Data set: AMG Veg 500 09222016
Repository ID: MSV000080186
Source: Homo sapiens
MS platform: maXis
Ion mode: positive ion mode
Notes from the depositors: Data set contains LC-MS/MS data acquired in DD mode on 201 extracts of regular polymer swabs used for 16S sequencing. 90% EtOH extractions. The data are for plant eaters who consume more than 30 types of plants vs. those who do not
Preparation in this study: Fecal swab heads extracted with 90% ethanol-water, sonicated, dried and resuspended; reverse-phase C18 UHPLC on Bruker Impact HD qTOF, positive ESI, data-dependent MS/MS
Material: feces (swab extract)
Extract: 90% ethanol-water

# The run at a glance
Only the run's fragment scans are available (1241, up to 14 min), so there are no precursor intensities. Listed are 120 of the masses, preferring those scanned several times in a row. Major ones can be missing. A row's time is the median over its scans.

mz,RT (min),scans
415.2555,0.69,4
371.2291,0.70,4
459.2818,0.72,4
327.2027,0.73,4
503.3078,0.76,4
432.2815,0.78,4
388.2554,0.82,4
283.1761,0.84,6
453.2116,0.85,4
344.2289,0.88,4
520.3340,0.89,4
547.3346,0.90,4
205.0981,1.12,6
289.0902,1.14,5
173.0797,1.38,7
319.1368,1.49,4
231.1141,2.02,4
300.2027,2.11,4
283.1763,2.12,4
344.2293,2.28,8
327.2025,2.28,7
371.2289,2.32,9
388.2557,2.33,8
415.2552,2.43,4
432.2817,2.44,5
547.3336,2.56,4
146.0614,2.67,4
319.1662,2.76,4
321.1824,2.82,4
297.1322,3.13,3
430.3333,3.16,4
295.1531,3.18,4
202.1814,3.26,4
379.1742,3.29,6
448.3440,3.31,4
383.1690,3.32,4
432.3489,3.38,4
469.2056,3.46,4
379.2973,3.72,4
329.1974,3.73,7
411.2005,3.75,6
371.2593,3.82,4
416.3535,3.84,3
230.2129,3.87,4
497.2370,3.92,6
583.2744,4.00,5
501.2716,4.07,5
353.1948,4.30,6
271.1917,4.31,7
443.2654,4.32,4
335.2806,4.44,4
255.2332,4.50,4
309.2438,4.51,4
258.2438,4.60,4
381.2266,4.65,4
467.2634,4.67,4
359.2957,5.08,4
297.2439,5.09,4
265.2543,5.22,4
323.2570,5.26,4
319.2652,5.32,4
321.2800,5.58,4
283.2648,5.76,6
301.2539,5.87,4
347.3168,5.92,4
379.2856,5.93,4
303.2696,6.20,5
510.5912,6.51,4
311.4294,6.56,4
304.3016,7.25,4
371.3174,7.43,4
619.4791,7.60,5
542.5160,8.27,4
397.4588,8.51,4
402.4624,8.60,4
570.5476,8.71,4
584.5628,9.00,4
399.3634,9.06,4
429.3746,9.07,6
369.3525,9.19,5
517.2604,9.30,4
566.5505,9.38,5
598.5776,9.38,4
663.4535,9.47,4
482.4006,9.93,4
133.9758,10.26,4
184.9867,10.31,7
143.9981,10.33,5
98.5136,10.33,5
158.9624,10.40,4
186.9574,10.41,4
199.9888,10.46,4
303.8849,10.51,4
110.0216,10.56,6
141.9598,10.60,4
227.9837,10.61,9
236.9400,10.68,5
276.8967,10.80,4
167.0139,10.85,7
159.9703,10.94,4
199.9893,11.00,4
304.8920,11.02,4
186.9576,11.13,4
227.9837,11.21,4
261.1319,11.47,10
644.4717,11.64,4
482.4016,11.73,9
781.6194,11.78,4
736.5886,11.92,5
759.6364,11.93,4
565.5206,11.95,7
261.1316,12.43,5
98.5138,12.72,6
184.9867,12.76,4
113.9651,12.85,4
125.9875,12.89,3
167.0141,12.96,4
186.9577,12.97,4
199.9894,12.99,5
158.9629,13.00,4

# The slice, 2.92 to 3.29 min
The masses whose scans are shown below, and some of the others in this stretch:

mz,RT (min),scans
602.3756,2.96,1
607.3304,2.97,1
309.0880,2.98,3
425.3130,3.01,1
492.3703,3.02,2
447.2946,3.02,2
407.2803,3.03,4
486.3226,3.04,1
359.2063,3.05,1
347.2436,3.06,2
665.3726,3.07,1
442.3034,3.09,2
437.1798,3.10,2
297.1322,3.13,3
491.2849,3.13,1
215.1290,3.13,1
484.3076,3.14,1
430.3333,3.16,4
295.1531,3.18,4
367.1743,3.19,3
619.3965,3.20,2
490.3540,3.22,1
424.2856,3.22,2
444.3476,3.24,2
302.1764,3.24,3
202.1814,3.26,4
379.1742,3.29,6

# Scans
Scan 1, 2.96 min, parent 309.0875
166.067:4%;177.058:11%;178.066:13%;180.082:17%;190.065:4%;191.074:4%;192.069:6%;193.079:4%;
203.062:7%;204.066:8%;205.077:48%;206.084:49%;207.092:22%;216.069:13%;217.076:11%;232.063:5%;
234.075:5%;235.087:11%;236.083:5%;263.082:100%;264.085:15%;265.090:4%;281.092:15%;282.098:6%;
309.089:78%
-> [M+H]+ of C17H12N2O4; best candidate, uncertain: Flazin, O=C(O)c1cc2c([nH]c3ccccc32)c(-c2ccc(CO)o2)n1. Estimated probability 0.51.
Candidates for C17H12N2O4 [M+H]+, with the chance of each: Flazin, O=C(O)c1cc2c([nH]c3ccccc32)c(-c2ccc(CO)o2)n1, p=0.51 | O=C1c2ncccc2-c2[nH]c(=O)c3cc(CO)c(CO)cc3c21, p=0.03 | none of these, p=0.46
Annotated peaks: 309.089 C17H13N2O4+ precursor | 263.082 C16H11N2O2+ (CH2O2 lost) | 235.087 C15H11N2O+ (C2H2O3 lost) | 232.063 C12H10NO4+ (C5H3N lost) | 217.076 C15H9N2+ (C2H4O4 lost) | 216.069 C15H8N2+• | 206.084 C14H10N2+• | 205.077 C14H9N2+ | 204.066 C11H10NO3+ | 190.065 C14H8N+ | 180.082 C13H10N+ | 178.066 C13H8N+ | 177.058 C13H7N+• | 166.067 C12H8N+

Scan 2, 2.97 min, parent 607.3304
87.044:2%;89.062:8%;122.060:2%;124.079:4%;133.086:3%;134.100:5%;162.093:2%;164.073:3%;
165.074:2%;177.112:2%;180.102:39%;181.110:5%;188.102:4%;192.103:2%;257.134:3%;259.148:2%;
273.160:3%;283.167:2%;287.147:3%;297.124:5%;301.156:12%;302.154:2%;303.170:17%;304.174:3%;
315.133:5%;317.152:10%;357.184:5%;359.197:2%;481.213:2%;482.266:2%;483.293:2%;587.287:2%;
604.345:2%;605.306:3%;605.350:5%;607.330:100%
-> The ion is C27H52NaO13+. This ion alone may not settle the call.

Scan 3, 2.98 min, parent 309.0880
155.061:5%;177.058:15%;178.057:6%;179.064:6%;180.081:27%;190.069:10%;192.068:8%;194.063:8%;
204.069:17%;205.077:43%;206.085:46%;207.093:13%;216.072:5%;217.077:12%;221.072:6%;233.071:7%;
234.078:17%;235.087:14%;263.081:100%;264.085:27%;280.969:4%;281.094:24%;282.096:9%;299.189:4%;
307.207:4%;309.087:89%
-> Likely formula C17H12N2O4 ([M+H]+, ion C17H13N2O4+). Estimated probability 0.95.
Candidates for C17H12N2O4 [M+H]+, with the chance of each: Flazin, O=C(O)c1cc2c([nH]c3ccccc32)c(-c2ccc(CO)o2)n1, p=0.52 | O=C1c2ncccc2-c2[nH]c(=O)c3cc(CO)c(CO)cc3c21, p=0.03 | none of these, p=0.45
Annotated peaks: 309.087 C17H13N2O4+ precursor | 281.094 C16H13N2O3+ (CO lost) | 233.071 C15H9N2O+ (C2H4O3 lost) | 221.072 C14H9N2O+ (C3H4O3 lost) | 217.077 C15H9N2+ (C2H4O4 lost) | 207.093 C14H11N2+ | 206.085 C14H10N2+• | 205.077 C14H9N2+ | 204.069 C14H8N2+• | 180.081 C13H10N+ | 177.058 C13H7N+• | 155.061 C10H7N2+

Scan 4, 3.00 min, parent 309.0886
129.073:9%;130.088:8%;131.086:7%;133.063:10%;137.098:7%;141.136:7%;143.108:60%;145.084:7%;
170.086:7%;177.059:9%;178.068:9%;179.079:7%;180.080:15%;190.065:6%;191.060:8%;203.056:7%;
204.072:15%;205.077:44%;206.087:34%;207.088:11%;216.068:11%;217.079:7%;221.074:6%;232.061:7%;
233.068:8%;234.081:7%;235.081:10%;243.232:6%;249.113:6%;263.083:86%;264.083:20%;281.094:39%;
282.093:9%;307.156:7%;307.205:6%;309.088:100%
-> Likely formula C17H12N2O4 ([M+H]+, ion C17H13N2O4+).

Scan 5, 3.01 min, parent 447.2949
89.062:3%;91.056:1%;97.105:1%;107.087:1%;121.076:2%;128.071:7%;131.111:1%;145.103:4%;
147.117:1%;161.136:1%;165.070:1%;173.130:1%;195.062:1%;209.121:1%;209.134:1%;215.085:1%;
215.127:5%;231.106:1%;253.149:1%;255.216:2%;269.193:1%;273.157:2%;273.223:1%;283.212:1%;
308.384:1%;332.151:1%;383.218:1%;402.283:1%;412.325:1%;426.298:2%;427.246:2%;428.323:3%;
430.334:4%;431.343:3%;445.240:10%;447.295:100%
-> Tentative composition C21H44NaO8+. This ion alone may not settle the call.

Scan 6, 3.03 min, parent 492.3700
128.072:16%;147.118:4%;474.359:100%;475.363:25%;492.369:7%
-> Likely formula C29H49NO5 ([M+H]+, ion C29H50NO5+). Estimated probability 0.91.
Annotated peaks: 492.369 C29H50NO5+ precursor | 474.359 C29H48NO4+ (H2O lost) | 147.118 C11H15+ | 128.072 C6H10NO2+

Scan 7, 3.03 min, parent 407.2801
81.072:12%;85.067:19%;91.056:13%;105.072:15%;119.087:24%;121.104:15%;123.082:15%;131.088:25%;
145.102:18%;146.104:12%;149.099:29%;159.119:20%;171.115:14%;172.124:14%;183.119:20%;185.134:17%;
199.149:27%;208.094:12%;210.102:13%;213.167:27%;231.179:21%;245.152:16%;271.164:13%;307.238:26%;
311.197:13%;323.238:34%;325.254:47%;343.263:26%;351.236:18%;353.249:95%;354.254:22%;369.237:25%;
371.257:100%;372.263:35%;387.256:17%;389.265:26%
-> The ion is C24H39O5+.

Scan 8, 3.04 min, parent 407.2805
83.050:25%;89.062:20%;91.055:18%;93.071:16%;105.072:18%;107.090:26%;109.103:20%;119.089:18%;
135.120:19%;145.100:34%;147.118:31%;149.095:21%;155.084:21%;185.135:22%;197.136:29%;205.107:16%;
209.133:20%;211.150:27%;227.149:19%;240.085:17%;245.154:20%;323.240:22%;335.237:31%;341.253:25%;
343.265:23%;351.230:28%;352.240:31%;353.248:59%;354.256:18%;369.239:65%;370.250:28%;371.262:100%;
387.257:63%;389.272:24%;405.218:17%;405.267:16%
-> The ion is C24H39O5+.

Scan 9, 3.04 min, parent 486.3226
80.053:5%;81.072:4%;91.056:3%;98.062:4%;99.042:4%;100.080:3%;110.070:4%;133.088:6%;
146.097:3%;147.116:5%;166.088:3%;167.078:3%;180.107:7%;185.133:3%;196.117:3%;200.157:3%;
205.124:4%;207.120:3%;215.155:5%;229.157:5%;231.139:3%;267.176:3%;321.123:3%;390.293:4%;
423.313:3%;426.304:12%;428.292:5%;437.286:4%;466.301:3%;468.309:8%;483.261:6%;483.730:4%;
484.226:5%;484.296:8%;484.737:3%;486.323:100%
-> Tentative composition C29H44NO5+.

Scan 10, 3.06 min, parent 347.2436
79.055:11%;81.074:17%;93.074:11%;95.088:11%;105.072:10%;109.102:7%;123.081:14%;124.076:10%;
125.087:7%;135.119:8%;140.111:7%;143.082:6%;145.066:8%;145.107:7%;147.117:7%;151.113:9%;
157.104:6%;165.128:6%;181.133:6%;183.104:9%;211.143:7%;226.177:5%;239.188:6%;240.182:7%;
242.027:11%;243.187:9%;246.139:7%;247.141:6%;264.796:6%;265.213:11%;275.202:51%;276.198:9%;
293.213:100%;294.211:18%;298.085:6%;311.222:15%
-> Likely formula C18H34O6 ([M+H]+, ion C18H35O6+). Estimated probability 0.79.
Candidates for C18H34O6 [M+H]+, with the chance of each: Phloionic acid, O=C(O)CCCCCCCC(O)C(O)CCCCCCCC(=O)O, p=0.39 | CCCCCC(O)C(O)C1OC1C(O)CCCCCCCC(=O)O, p=0.05 | 13-(2,3-dihydroxycyclopentyl)-6,7-dihydroxytridecanoic acid, O=C(O)CCCCC(O)C(O)CCCCCCC1CCC(O)C1O, p=0.05 | none of these, p=0.51
Annotated peaks: 293.213 C18H29O3+ (3 H2O lost) | 275.202 C18H27O2+ | 165.128 C11H17O+ | 151.113 C10H15O+ | 147.117 C11H15+ | 145.066 C10H9O+ | 123.081 C8H11O+ | 109.102 C8H13+ | 79.055 C6H7+

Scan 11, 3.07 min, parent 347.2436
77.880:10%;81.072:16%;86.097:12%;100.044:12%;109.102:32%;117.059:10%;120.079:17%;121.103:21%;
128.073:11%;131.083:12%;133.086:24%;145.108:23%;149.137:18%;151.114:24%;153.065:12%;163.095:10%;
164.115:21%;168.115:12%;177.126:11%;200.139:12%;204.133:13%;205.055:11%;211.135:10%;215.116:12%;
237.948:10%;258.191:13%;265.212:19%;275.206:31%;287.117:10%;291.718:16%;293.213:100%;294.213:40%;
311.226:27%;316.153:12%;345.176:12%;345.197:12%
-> Mass differences fit 3 H2O to 293.213. Fragments with one fitting formula: 131.083 C5H11N2O2+, 109.102 C8H13+, 86.097 C5H12N+. No formula scored well. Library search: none.

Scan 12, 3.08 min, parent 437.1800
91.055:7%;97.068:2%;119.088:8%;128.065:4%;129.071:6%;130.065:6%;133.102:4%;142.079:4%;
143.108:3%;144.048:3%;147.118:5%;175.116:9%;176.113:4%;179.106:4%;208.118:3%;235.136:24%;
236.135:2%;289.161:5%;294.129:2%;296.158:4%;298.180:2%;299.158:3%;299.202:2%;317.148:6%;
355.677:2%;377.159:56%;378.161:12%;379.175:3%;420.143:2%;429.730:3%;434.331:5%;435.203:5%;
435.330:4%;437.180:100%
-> Tentative composition C20H30NaO9+. Estimated probability 0.69.
Annotated peaks: 437.180 C20H30NaO9+ precursor | 379.175 C18H28NaO7+ (C2H2O2 lost) | 377.159 C18H26NaO7+ (C2H4O2 lost) | 235.136 C14H19O3+ | 179.106 C9H16NaO2+ | 147.118 C11H15+ | 143.108 C8H15O2+ | 133.102 C10H13+ | 129.071 C10H9+ | 91.055 C7H7+

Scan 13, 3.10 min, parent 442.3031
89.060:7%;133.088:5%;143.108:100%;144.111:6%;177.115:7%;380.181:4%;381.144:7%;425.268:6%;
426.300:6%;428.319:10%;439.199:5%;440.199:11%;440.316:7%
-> Fragments with one fitting formula: 143.108 C8H15O2+, 89.060 C4H9O2+. Formula candidates: C20H44NO9+ 0.13. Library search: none.

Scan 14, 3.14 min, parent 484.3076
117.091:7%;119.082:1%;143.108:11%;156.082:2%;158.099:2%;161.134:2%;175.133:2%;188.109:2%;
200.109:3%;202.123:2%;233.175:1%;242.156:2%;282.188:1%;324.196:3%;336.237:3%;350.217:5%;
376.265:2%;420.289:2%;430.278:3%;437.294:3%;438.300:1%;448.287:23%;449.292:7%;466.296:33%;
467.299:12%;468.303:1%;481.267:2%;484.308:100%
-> Tentative composition C29H42NO5+. Estimated probability 0.81.
Annotated peaks: 484.308 C29H42NO5+ precursor | 466.296 C29H40NO4+ (H2O lost) | 448.287 C29H38NO3+ (2 H2O lost) | 430.278 C29H36NO2+ (3 H2O lost) | 376.265 C26H34NO+ | 282.188 C19H24NO+ | 242.156 C16H20NO+ | 202.123 C13H16NO+ | 200.109 C13H14NO+ | 188.109 C12H14NO+ | 161.134 C12H17+ | 156.082 C11H10N+ | 143.108 C8H15O2+ | 117.091 C6H13O2+

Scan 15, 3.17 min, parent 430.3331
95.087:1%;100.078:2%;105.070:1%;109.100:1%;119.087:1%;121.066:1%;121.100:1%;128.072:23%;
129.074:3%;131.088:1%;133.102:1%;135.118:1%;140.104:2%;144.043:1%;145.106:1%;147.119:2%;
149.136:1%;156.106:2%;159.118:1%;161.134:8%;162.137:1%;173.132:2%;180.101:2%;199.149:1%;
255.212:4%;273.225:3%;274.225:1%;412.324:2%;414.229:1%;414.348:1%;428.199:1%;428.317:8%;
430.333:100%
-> Likely formula C27H43NO3 ([M+H]+, ion C27H44NO3+). Estimated probability 0.81.
Annotated peaks: 430.333 C27H44NO3+ precursor | 412.324 C27H42NO2+ (H2O lost) | 255.212 C19H27+ | 199.149 C15H19+ | 161.134 C12H17+ | 159.118 C12H15+ | 147.119 C11H15+ | 135.118 C10H15+ | 133.102 C10H13+ | 128.072 C6H10NO2+ | 121.066 C8H9O+ | 119.087 C9H11+ | 105.070 C8H9+

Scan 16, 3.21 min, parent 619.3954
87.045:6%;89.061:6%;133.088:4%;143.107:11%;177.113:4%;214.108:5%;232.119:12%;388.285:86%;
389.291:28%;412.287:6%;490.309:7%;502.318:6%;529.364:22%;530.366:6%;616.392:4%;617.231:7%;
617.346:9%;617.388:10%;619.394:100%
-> Fragments with one fitting formula: 89.061 C4H9O2+, 87.045 C4H7O2+. Formula candidates: C34H55N2O8+ 0.18. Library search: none.

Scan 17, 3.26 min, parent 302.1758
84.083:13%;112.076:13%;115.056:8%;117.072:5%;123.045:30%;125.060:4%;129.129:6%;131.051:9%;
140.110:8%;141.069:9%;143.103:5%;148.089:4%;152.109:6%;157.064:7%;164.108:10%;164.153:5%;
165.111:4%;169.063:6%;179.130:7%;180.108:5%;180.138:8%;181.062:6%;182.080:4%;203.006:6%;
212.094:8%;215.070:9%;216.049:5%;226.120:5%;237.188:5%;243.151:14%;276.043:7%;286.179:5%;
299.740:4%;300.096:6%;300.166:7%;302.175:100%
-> Tentative composition C18H24NO3+.

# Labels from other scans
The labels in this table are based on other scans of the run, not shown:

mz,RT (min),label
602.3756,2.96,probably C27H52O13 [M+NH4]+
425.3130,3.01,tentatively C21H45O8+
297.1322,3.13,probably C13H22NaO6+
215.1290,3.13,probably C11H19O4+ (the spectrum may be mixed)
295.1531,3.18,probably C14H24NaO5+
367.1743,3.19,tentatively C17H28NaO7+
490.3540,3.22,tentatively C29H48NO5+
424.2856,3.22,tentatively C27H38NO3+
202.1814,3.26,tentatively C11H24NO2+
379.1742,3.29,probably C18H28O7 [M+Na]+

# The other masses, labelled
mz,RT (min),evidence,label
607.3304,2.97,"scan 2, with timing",probably [M+Na]+ of the molecule that gives 602.3756 (C27H52O13)
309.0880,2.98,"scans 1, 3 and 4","tentatively Flazin, C17H12N2O4 [M+H]+"
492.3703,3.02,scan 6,probably C29H49NO5 [M+H]+
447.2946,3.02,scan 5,tentatively C21H44NaO8+
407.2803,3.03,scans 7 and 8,probably C24H39O5+
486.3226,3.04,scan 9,tentatively C29H44NO5+
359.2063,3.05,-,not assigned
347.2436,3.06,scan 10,probably C18H34O6 [M+H]+
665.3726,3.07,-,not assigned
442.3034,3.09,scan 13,not assigned
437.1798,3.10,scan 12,tentatively C20H30NaO9+
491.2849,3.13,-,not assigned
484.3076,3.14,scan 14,tentatively C29H42NO5+
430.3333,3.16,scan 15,probably C27H43NO3 [M+H]+
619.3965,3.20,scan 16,not assigned
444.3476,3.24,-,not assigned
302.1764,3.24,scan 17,tentatively C18H24NO3+

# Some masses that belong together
- At 2.96 min, 2 masses probably come from one molecule, C27H52O13: 602.3756 [M+NH4]+ and 607.3304 [M+Na]+.